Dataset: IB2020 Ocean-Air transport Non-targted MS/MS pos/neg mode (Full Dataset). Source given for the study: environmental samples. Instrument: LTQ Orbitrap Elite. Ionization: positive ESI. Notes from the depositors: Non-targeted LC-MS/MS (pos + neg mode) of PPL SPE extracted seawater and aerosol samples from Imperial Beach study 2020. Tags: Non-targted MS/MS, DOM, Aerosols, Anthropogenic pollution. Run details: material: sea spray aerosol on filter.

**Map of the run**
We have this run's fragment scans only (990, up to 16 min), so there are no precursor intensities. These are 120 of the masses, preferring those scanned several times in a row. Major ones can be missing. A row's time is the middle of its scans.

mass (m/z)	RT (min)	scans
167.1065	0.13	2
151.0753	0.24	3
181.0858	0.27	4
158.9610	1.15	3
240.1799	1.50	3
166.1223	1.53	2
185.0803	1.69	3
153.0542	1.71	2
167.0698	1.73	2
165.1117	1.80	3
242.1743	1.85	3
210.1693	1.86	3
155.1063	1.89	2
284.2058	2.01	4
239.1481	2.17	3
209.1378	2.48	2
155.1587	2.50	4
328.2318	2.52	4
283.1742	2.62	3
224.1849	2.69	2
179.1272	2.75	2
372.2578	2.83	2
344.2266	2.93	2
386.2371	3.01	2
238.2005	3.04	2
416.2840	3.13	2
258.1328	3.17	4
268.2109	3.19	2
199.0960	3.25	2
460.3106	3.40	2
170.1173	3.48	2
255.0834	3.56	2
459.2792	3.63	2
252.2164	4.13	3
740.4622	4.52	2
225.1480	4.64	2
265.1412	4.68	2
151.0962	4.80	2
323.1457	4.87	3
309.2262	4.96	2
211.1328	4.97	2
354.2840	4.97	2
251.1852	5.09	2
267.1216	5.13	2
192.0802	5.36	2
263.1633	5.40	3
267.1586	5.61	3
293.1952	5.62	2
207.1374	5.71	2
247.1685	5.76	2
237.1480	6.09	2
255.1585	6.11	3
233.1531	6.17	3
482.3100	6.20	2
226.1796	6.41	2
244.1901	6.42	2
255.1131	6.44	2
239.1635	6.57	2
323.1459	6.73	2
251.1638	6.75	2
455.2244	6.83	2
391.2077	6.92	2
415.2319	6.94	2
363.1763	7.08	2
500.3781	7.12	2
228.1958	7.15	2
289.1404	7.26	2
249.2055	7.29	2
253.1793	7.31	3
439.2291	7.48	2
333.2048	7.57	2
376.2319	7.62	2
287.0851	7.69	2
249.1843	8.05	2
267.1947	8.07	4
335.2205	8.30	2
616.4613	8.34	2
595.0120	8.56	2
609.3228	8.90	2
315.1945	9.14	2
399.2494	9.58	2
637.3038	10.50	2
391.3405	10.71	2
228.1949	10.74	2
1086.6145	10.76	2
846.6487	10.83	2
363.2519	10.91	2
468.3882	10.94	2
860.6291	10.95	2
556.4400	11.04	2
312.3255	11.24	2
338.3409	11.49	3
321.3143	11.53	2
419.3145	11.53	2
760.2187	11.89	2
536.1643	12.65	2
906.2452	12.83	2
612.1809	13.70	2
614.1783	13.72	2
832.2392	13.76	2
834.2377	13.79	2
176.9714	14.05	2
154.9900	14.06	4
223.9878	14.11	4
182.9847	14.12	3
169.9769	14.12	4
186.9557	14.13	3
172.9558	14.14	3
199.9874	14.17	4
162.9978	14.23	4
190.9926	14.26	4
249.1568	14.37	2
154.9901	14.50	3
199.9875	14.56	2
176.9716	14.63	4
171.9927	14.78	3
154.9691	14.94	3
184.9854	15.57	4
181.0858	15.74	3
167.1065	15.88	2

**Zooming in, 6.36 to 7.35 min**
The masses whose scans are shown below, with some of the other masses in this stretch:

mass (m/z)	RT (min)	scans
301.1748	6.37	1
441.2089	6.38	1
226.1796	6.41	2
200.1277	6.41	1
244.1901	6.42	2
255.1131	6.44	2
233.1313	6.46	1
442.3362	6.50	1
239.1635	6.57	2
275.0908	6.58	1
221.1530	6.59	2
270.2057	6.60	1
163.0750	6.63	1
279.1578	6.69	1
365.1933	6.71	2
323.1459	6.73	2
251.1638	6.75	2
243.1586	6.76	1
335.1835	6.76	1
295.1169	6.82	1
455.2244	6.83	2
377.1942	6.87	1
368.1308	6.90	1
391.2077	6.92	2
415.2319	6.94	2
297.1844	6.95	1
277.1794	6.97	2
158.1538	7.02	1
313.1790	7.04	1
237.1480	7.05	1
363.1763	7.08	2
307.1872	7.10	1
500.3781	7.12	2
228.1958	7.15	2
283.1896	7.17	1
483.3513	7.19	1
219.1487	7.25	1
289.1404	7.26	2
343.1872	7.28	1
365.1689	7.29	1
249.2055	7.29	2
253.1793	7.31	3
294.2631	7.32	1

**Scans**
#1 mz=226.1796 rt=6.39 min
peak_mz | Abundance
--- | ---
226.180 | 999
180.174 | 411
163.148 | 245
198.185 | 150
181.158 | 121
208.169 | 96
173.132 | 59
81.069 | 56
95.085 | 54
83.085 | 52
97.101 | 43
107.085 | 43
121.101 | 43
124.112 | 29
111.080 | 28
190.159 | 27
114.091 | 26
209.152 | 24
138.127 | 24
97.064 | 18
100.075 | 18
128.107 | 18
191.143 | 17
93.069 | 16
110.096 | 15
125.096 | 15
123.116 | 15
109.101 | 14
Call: The ion is C13H24NO2+.
Peak assignments: 81.069 C6H9+; 83.085 C6H11+; 95.085 C7H11+; 97.064 C6H9O+; 97.101 C7H13+; 100.075 C5H10NO+; 107.085 C8H11+; 111.080 C7H11O+; 114.091 C6H12NO+; 121.101 C9H13+; 124.112 C8H14N+; 128.107 C7H14NO+ (loss of C6H10O); 138.127 C9H16N+ (loss of C4H8O2); 163.148 C12H19+ (loss of CH5NO2); 173.132 C13H17+ (loss of 2 H2O + NH3); 180.174 C12H22N+ (loss of CH2O2); 181.158 C12H21O+ (loss of CH3NO); 190.159 C13H20N+ (loss of 2 H2O); 191.143 C13H19O+ (loss of H2O + NH3); 198.185 C12H24NO+ (loss of CO); 208.169 C13H22NO+ (loss of H2O); 209.152 C13H21O2+ (loss of NH3); 226.180 precursor

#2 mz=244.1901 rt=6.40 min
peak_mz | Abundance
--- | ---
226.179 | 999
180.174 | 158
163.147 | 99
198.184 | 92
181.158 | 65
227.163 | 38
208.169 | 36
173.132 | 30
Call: Ion C13H26NO3+, likely [M+H]+ of C13H25NO3; structure open.
Peak assignments: 163.147 C12H19+; 180.174 C12H22N+ (loss of CH2O2 + H2O); 181.158 C12H21O+ (loss of CH5NO2); 198.184 C12H24NO+ (loss of CH2O2); 226.179 C13H24NO2+ (loss of H2O)
Chance of each structure for C13H25NO3 [M+H]+: 13-amino-13-oxotridecanoic acid, NC(=O)CCCCCCCCCCCC(=O)O (in silico) 0.21; something else 0.79

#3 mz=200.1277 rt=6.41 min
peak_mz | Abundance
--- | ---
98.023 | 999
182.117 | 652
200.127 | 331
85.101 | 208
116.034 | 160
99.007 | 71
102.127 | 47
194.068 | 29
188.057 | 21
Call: Ion C10H18NO3+, likely [M+H]+ of C10H17NO3; structure open. Class: Fatty Acyls.
Peak assignments: 85.101 C6H13+; 98.023 C4H4NO2+; 99.007 C4H3O3+; 102.127 C6H16N+ (loss of C4H2O3); 116.034 C4H6NO3+ (loss of C6H12); 182.117 C10H16NO2+ (loss of H2O); 200.127 precursor
Chance of each structure for C10H17NO3 [M+H]+: 4-(hexylamino)-4-oxobut-2-enoic acid, CCCCCCNC(=O)C=CC(=O)O 0.13; 4-(2-ethylbutylamino)-4-oxobut-2-enoic acid, CCC(CC)CNC(=O)C=CC(=O)O 0.03; something else 0.84

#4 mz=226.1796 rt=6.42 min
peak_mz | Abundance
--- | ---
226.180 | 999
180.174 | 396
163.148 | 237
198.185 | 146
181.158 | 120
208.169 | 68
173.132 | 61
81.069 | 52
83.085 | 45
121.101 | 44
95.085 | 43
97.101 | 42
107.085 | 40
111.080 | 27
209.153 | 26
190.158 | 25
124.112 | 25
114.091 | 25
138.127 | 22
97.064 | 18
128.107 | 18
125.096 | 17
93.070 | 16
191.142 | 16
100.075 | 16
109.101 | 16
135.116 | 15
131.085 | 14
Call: Appears at about the same time as scan 2, and together they fit one molecule, C13H25NO3, as [M+H]+ there and [M+H-H2O]+ here. The ion is then C13H24NO2+.
Peak assignments: 81.069 C6H9+; 83.085 C6H11+; 93.070 C7H9+; 95.085 C7H11+; 97.064 C6H9O+; 97.101 C7H13+; 107.085 C8H11+; 111.080 C7H11O+; 114.091 C6H12NO+; 121.101 C9H13+; 124.112 C8H14N+; 125.096 C8H13O+; 128.107 C7H14NO+ (loss of C6H10O); 138.127 C9H16N+ (loss of C4H8O2); 163.148 C12H19+ (loss of CH5NO2); 173.132 C13H17+ (loss of 2 H2O + NH3); 180.174 C12H22N+ (loss of CH2O2); 181.158 C12H21O+ (loss of CH3NO); 190.158 C13H20N+ (loss of 2 H2O); 191.142 C13H19O+ (loss of H2O + NH3); 198.185 C12H24NO+ (loss of CO); 208.169 C13H22NO+ (loss of H2O); 209.153 C13H21O2+ (loss of NH3); 226.180 precursor

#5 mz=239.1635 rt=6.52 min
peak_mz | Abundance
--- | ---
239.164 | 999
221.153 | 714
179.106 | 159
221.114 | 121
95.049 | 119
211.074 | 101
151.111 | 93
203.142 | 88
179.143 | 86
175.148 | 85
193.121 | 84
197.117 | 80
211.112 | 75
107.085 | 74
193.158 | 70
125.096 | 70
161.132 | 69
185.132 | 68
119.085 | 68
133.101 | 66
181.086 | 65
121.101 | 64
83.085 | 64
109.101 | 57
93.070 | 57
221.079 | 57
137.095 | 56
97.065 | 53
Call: Ion C14H23O3+, likely [M+H]+ of C14H22O3; structure open.
Peak assignments: 83.085 C6H11+; 93.070 C7H9+; 95.049 C6H7O+; 97.065 C6H9O+; 107.085 C8H11+; 109.101 C8H13+; 119.085 C9H11+; 121.101 C9H13+; 125.096 C8H13O+; 133.101 C10H13+; 137.095 C9H13O+; 151.111 C10H15O+ (loss of C4H8O2); 161.132 C12H17+ (loss of C2H6O3); 175.148 C13H19+ (loss of CH2O2 + H2O); 179.106 C11H15O2+ (loss of C3H8O); 179.143 C12H19O+ (loss of C2H4O2); 181.086 C10H13O3+ (loss of C4H10); 185.132 C14H17+ (loss of 3 H2O); 193.121 C12H17O2+ (loss of C2H6O); 193.158 C13H21O+ (loss of CH2O2); 197.117 C11H17O3+ (loss of C3H6); 203.142 C14H19O+ (loss of 2 H2O); 221.153 C14H21O2+ (loss of H2O); 239.164 precursor

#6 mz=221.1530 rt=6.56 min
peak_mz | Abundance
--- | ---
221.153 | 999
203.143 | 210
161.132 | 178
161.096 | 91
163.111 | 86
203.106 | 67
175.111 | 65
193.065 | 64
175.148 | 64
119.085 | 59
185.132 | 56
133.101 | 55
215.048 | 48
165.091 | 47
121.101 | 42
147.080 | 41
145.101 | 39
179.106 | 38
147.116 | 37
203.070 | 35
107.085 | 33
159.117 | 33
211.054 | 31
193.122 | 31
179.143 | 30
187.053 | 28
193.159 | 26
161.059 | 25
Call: Appears at about the same time as scan 5, and the two masses fit one molecule, C14H22O3, as [M+H]+ there and [M+H-H2O]+ here. So this ion is probably C14H21O2+.
Peak assignments: 107.085 C8H11+; 119.085 C9H11+; 121.101 C9H13+; 133.101 C10H13+ (loss of C4H8O2); 145.101 C11H13+ (loss of C3H8O2); 147.080 C10H11O+ (loss of C4H10O); 147.116 C11H15+ (loss of C3H6O2); 159.117 C12H15+ (loss of C2H6O2); 161.096 C11H13O+ (loss of C3H8O); 161.132 C12H17+ (loss of C2H4O2); 163.111 C11H15O+ (loss of C3H6O); 165.091 C10H13O2+ (loss of C4H8); 175.111 C12H15O+ (loss of C2H6O); 175.148 C13H19+ (loss of CH2O2); 179.106 C11H15O2+ (loss of C3H6); 179.143 C12H19O+ (loss of C2H2O); 185.132 C14H17+ (loss of 2 H2O); 193.122 C12H17O2+ (loss of C2H4); 193.159 C13H21O+ (loss of CO); 203.143 C14H19O+ (loss of H2O); 221.153 precursor

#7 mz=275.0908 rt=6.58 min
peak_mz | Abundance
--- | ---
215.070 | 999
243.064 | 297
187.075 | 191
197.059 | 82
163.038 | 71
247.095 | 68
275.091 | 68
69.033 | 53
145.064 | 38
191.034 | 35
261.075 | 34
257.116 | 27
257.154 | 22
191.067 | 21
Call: The ion is C15H15O5+.
Peak assignments: 69.033 C4H5O+; 163.038 C9H7O3+; 187.075 C12H11O2+ (loss of C3H4O3); 197.059 C13H9O2+ (loss of C2H6O3); 215.070 C13H11O3+ (loss of C2H4O2); 243.064 C14H11O4+ (loss of CH4O); 247.095 C14H15O4+ (loss of CO); 275.091 precursor

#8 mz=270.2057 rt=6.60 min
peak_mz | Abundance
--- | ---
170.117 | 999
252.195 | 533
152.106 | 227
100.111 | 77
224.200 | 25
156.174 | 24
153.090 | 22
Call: Ion C15H28NO3+, likely [M+H]+ of C15H27NO3; structure open.
Peak assignments: 100.111 C6H14N+; 152.106 C9H14NO+; 170.117 C9H16NO2+; 252.195 C15H26NO2+ (loss of H2O)

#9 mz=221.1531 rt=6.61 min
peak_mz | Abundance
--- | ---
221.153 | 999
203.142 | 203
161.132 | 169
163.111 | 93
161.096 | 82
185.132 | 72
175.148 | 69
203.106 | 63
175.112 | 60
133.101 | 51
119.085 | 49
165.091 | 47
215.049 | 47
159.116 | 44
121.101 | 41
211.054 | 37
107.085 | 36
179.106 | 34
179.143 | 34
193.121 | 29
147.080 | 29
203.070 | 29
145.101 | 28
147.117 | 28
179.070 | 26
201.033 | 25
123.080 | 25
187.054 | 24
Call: Appears at about the same time as scan 5, and together they fit one molecule, C14H22O3, as [M+H]+ there and [M+H-H2O]+ here. So this ion is probably C14H21O2+.
Peak assignments: 107.085 C8H11+; 119.085 C9H11+; 121.101 C9H13+; 123.080 C8H11O+ (loss of C6H10O); 133.101 C10H13+ (loss of C4H8O2); 145.101 C11H13+ (loss of C3H8O2); 147.080 C10H11O+ (loss of C4H10O); 147.117 C11H15+ (loss of C3H6O2); 159.116 C12H15+ (loss of C2H6O2); 161.096 C11H13O+ (loss of C3H8O); 161.132 C12H17+ (loss of C2H4O2); 163.111 C11H15O+ (loss of C3H6O); 165.091 C10H13O2+ (loss of C4H8); 175.112 C12H15O+ (loss of C2H6O); 175.148 C13H19+ (loss of CH2O2); 179.106 C11H15O2+ (loss of C3H6); 179.143 C12H19O+ (loss of C2H2O); 185.132 C14H17+ (loss of 2 H2O); 193.121 C12H17O2+ (loss of C2H4); 203.142 C14H19O+ (loss of H2O); 221.153 precursor

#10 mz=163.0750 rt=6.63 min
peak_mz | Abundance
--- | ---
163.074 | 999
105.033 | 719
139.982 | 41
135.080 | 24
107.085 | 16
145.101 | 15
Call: The ion is C10H11O2+.
Peak assignments: 105.033 C7H5O+ (loss of C3H6O); 163.074 precursor

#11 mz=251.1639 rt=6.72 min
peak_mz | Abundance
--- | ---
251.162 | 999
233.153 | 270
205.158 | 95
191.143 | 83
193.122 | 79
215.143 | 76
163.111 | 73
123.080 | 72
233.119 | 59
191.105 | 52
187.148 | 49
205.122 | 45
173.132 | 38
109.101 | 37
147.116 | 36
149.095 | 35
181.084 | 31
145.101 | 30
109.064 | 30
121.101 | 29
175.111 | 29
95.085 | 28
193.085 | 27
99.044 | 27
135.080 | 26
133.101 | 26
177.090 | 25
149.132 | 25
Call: Ion C15H23O3+, likely [M+H]+ of C15H22O3; structure open.
Peak assignments: 95.085 C7H11+; 99.044 C5H7O2+; 109.064 C7H9O+; 109.101 C8H13+; 121.101 C9H13+; 123.080 C8H11O+; 133.101 C10H13+; 135.080 C9H11O+; 145.101 C11H13+; 147.116 C11H15+; 149.095 C10H13O+; 149.132 C11H17+; 163.111 C11H15O+ (loss of C4H8O2); 173.132 C13H17+ (loss of C2H6O3); 175.111 C12H15O+ (loss of C3H8O2); 177.090 C11H13O2+ (loss of C4H10O); 187.148 C14H19+ (loss of CH2O2 + H2O); 191.105 C12H15O2+ (loss of C3H8O); 191.143 C13H19O+ (loss of C2H4O2); 193.085 C11H13O3+ (loss of C4H10); 193.122 C12H17O2+ (loss of C3H6O); 205.122 C13H17O2+ (loss of C2H6O); 205.158 C14H21O+ (loss of CH2O2); 215.143 C15H19O+ (loss of 2 H2O); 233.153 C15H21O2+ (loss of H2O); 251.162 precursor

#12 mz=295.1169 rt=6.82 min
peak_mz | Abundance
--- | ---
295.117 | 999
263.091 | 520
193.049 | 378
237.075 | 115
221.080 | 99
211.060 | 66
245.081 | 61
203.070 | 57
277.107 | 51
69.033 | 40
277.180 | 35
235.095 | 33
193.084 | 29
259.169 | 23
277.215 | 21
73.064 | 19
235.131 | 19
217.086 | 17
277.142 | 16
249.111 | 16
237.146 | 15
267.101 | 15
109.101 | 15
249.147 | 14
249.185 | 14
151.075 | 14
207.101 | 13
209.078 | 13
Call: Ion C15H19O6+, likely [M+H]+ of C15H18O6; structure open.
Peak assignments: 69.033 C4H5O+; 193.049 C10H9O4+; 203.070 C12H11O3+ (loss of C3H8O3); 211.060 C10H11O5+ (loss of C5H8O); 221.080 C12H13O4+ (loss of C3H6O2); 235.095 C13H15O4+ (loss of C2H4O2); 237.075 C12H13O5+ (loss of C3H6O); 245.081 C14H13O4+; 263.091 C14H15O5+ (loss of CH4O); 277.107 C15H17O5+ (loss of H2O); 295.117 precursor
Chance of each structure for C15H18O6 [M+H]+: Erinaceolactone G, COC(=O)CC(C)Cc1c(OC)cc2c(c1O)COC2=O 0.18; COc1cc(O)c2c(c1)C1OC(C)(OC)CC1(O)CC2=O 0.03; something else 0.79

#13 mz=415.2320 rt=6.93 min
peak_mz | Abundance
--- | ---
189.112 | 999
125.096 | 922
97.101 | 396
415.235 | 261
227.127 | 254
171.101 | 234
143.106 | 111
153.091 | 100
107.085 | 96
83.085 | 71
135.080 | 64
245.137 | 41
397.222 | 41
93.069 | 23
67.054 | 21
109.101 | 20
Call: The ion is C21H35O8+.
Peak assignments: 83.085 C6H11+; 97.101 C7H13+; 107.085 C8H11+; 125.096 C8H13O+; 135.080 C9H11O+; 143.106 C8H15O2+; 153.091 C9H13O2+; 171.101 C9H15O3+; 189.112 C9H17O4+; 227.127 C12H19O4+; 245.137 C12H21O5+; 415.235 precursor

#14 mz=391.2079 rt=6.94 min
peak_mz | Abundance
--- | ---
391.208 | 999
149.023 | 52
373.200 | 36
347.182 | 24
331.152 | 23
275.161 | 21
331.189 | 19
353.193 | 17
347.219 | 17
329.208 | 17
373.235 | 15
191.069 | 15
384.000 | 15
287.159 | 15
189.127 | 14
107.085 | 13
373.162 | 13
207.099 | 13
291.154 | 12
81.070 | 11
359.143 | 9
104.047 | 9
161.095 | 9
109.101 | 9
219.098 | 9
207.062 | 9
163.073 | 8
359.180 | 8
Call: Ion C20H32NaO6+, likely [M+Na]+ of C20H32O6; structure open.
Peak assignments: 81.070 C6H9+; 107.085 C8H11+; 109.101 C8H13+; 149.023 C8H5O3+; 161.095 C11H13O+; 189.127 C13H17O+; 191.069 C11H11O3+; 207.062 C9H12NaO4+; 207.099 C10H16NaO3+; 219.098 C11H16NaO3+; 275.161 C15H24NaO3+; 329.208 C19H30NaO3+ (loss of CH2O3); 331.189 C20H27O4+; 347.182 C18H28NaO5+ (loss of C2H4O); 347.219 C19H32NaO4+ (loss of CO2); 353.193 C17H30NaO6+ (loss of C3H2); 391.208 precursor
Chance of each structure for C20H32O6 [M+Na]+: Platenolide A, CCC1CC(C)C(=O)C=CC=CCC(C)OC(=O)CC(O)C(OC)C1O 0.45; something else 0.55

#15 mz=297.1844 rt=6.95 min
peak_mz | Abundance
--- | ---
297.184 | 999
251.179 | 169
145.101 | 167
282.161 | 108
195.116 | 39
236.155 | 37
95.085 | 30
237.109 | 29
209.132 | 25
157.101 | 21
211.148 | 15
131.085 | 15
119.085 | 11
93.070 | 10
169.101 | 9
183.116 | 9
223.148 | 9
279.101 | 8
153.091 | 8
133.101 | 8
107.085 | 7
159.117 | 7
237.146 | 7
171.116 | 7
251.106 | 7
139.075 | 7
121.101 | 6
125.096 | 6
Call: The ion is C20H25O2+.
Peak assignments: 93.070 C7H9+; 95.085 C7H11+; 107.085 C8H11+; 119.085 C9H11+; 131.085 C10H11+; 133.101 C10H13+; 145.101 C11H13+; 153.091 C9H13O2+; 157.101 C12H13+; 159.117 C12H15+; 169.101 C13H13+; 171.116 C13H15+; 183.116 C14H15+; 195.116 C15H15+; 209.132 C16H17+ (loss of C4H8O2); 211.148 C16H19+ (loss of C4H6O2); 236.155 C18H20+•; 251.179 C19H23+ (loss of CH2O2); 282.161 C19H22O2+•; 297.184 precursor

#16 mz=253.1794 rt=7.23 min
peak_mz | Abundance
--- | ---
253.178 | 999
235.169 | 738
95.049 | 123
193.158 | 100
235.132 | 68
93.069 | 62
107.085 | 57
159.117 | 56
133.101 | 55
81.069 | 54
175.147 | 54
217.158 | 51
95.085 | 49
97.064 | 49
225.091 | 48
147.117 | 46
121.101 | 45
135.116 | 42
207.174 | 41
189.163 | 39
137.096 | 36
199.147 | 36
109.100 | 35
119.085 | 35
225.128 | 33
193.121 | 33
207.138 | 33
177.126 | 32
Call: Ion C15H25O3+, likely [M+H]+ of C15H24O3; structure open.
Peak assignments: 81.069 C6H9+; 93.069 C7H9+; 95.049 C6H7O+; 95.085 C7H11+; 97.064 C6H9O+; 107.085 C8H11+; 109.100 C8H13+; 119.085 C9H11+; 121.101 C9H13+; 133.101 C10H13+; 135.116 C10H15+; 137.096 C9H13O+; 147.117 C11H15+; 159.117 C12H15+; 175.147 C13H19+ (loss of C2H6O3); 177.126 C12H17O+ (loss of C3H8O2); 189.163 C14H21+ (loss of CH2O2 + H2O); 193.121 C12H17O2+ (loss of C3H8O); 193.158 C13H21O+ (loss of C2H4O2); 199.147 C15H19+ (loss of 3 H2O); 207.138 C13H19O2+ (loss of C2H6O); 207.174 C14H23O+ (loss of CH2O2); 217.158 C15H21O+ (loss of 2 H2O); 235.169 C15H23O2+ (loss of H2O); 253.178 precursor
Chance of each structure for C15H24O3 [M+H]+: 9-(3,5-dimethylfuran-2-yl)-nonanoic acid, Cc1cc(C)c(CCCCCCCCC(=O)O)o1 0.08; 3-Methyl-5-propyl-2-furanheptanoic acid, CCCc1cc(C)c(CCCCCCC(=O)O)o1 0.04; something else 0.88

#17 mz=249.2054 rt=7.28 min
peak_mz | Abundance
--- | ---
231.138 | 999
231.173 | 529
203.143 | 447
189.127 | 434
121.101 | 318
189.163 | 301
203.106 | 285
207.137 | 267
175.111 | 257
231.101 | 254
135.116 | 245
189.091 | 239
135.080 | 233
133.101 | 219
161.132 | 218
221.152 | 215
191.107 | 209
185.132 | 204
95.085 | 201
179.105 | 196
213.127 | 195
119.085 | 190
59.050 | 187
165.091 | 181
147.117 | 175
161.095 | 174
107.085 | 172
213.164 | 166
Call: Best ion formula, uncertain: C13H29O4+. This spectrum alone may not be enough to confirm it.

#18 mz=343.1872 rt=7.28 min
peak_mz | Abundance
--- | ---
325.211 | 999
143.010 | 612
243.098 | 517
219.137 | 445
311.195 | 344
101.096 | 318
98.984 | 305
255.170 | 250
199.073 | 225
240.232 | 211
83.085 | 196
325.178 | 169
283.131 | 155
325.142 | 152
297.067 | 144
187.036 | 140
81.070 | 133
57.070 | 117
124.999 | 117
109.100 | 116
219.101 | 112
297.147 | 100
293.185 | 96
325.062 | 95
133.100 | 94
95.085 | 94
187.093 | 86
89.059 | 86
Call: Ion C14H32O7P+, likely [M+H]+ of C14H31O7P; structure open.

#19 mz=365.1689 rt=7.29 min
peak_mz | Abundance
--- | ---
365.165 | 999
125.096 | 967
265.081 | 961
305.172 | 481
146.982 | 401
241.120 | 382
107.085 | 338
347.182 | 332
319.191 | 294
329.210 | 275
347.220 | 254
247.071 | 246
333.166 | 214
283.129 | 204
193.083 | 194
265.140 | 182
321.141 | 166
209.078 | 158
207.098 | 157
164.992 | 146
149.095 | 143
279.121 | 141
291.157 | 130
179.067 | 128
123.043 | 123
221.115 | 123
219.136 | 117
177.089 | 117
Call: Comes out with scan 18, and the two masses fit one molecule, C14H31O7P, as [M+H]+ there and [M+Na]+ here. So this ion is probably C14H31NaO7P+.
Peak assignments: 107.085 C8H11+; 123.043 C7H7O2+; 125.096 C8H13O+; 146.982 C2H5NaO4P+; 149.095 C10H13O+; 164.992 C2H7NaO5P+; 265.081 C8H19NaO6P+; 283.129 C11H24O6P+ (loss of C3H7NaO); 365.165 precursor
Chance of each structure for C14H31O7P [M+Na]+: bis(2-butoxyethyl) 2-hydroxyethyl phosphate, CCCCOCCOP(=O)(OCCO)OCCOCCCC 0.35; something else 0.65

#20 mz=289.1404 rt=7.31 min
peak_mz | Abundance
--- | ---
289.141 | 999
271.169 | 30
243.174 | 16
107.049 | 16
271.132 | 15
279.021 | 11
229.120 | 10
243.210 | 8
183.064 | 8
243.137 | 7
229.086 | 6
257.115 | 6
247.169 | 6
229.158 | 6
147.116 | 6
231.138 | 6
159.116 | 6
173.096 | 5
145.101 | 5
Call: Best ion formula, uncertain: C15H22NaO4+. This scan alone may not settle the call.

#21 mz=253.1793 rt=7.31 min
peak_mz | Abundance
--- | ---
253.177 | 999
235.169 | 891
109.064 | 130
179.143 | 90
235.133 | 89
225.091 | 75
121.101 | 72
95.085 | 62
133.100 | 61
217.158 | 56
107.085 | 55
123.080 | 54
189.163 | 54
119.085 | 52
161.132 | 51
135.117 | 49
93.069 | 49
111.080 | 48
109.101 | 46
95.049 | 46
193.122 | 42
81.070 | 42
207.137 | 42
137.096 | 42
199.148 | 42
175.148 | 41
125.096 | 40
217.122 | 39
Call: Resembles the [M+H]+ spectrum of Valerenic acid (CC(=CC1CCC(C)C2CCC(C)=C12)C(=O)O, m/z 235.1693); the precursor differs by +H2O. Ion formula C15H25O3+. The formula is firmer than the structure.
Peak assignments: 81.070 C6H9+; 93.069 C7H9+; 95.049 C6H7O+; 95.085 C7H11+; 107.085 C8H11+; 109.064 C7H9O+; 109.101 C8H13+; 111.080 C7H11O+; 119.085 C9H11+; 121.101 C9H13+; 123.080 C8H11O+; 125.096 C8H13O+; 133.100 C10H13+; 135.117 C10H15+; 137.096 C9H13O+; 161.132 C12H17+ (loss of C3H8O3); 179.143 C12H19O+ (loss of C3H6O2); 189.163 C14H21+ (loss of CH2O2 + H2O); 193.122 C12H17O2+ (loss of C3H8O); 199.148 C15H19+ (loss of 3 H2O); 207.137 C13H19O2+ (loss of C2H6O); 217.158 C15H21O+ (loss of 2 H2O); 235.169 C15H23O2+ (loss of H2O); 253.177 precursor

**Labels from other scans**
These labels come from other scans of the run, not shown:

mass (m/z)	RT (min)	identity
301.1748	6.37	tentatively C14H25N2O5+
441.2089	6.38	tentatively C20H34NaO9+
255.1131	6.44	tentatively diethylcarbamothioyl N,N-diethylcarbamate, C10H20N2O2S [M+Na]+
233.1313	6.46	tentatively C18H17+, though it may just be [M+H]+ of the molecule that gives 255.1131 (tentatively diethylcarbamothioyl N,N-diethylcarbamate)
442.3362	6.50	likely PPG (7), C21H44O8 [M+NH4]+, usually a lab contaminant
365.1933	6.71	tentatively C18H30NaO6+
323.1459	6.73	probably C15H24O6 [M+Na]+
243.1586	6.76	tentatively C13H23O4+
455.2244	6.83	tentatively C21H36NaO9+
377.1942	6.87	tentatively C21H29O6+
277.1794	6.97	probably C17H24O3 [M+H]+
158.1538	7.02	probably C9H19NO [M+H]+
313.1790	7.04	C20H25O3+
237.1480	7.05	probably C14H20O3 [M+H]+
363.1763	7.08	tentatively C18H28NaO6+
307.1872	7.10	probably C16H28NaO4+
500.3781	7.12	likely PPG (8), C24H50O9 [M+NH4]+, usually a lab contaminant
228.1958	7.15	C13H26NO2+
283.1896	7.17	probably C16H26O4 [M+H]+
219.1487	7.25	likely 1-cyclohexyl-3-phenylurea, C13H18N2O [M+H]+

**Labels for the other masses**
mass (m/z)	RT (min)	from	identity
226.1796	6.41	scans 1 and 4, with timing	probably [M+H-H2O]+ of the molecule that gives 244.1901 (C13H25NO3)
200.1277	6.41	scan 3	probably C10H17NO3 [M+H]+
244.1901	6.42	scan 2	probably C13H25NO3 [M+H]+
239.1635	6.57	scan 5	probably C14H22O3 [M+H]+
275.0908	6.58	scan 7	C15H15O5+
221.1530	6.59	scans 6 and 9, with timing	probably [M+H-H2O]+ of the molecule that gives 239.1635 (C14H22O3)
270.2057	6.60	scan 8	probably C15H27NO3 [M+H]+
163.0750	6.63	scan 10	C10H11O2+
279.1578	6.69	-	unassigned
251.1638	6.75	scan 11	probably C15H22O3 [M+H]+
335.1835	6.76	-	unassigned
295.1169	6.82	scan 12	probably C15H18O6 [M+H]+
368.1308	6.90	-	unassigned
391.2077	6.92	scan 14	probably C20H32O6 [M+Na]+
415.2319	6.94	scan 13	C21H35O8+
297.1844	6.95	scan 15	C20H25O2+
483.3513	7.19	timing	probably [M+H]+ of the molecule that gives 500.3781 (likely PPG (8)), usually a lab contaminant
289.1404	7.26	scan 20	tentatively C15H22NaO4+
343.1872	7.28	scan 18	probably C14H31O7P [M+H]+
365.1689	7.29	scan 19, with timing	probably [M+Na]+ of the molecule that gives 343.1872 (C14H31O7P)
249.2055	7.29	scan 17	tentatively C13H29O4+
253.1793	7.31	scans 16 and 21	probably C15H24O3 [M+H]+
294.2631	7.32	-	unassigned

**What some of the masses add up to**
- At 6.42 min, 2 masses probably come from one molecule, C13H25NO3: 244.1901 [M+H]+ and 226.1796 [M+H-H2O]+.
- At 6.57 min, 2 masses probably come from one molecule, C14H22O3: 239.1635 [M+H]+ and 221.1530 [M+H-H2O]+.
- At 7.12 min, 2 masses probably come from one molecule, likely PPG (8) (C24H50O9), usually a lab contaminant: 500.3781 [M+NH4]+ and 483.3513 [M+H]+.
- At 7.28 min, 2 masses probably come from one molecule, C14H31O7P: 343.1872 [M+H]+ and 365.1689 [M+Na]+.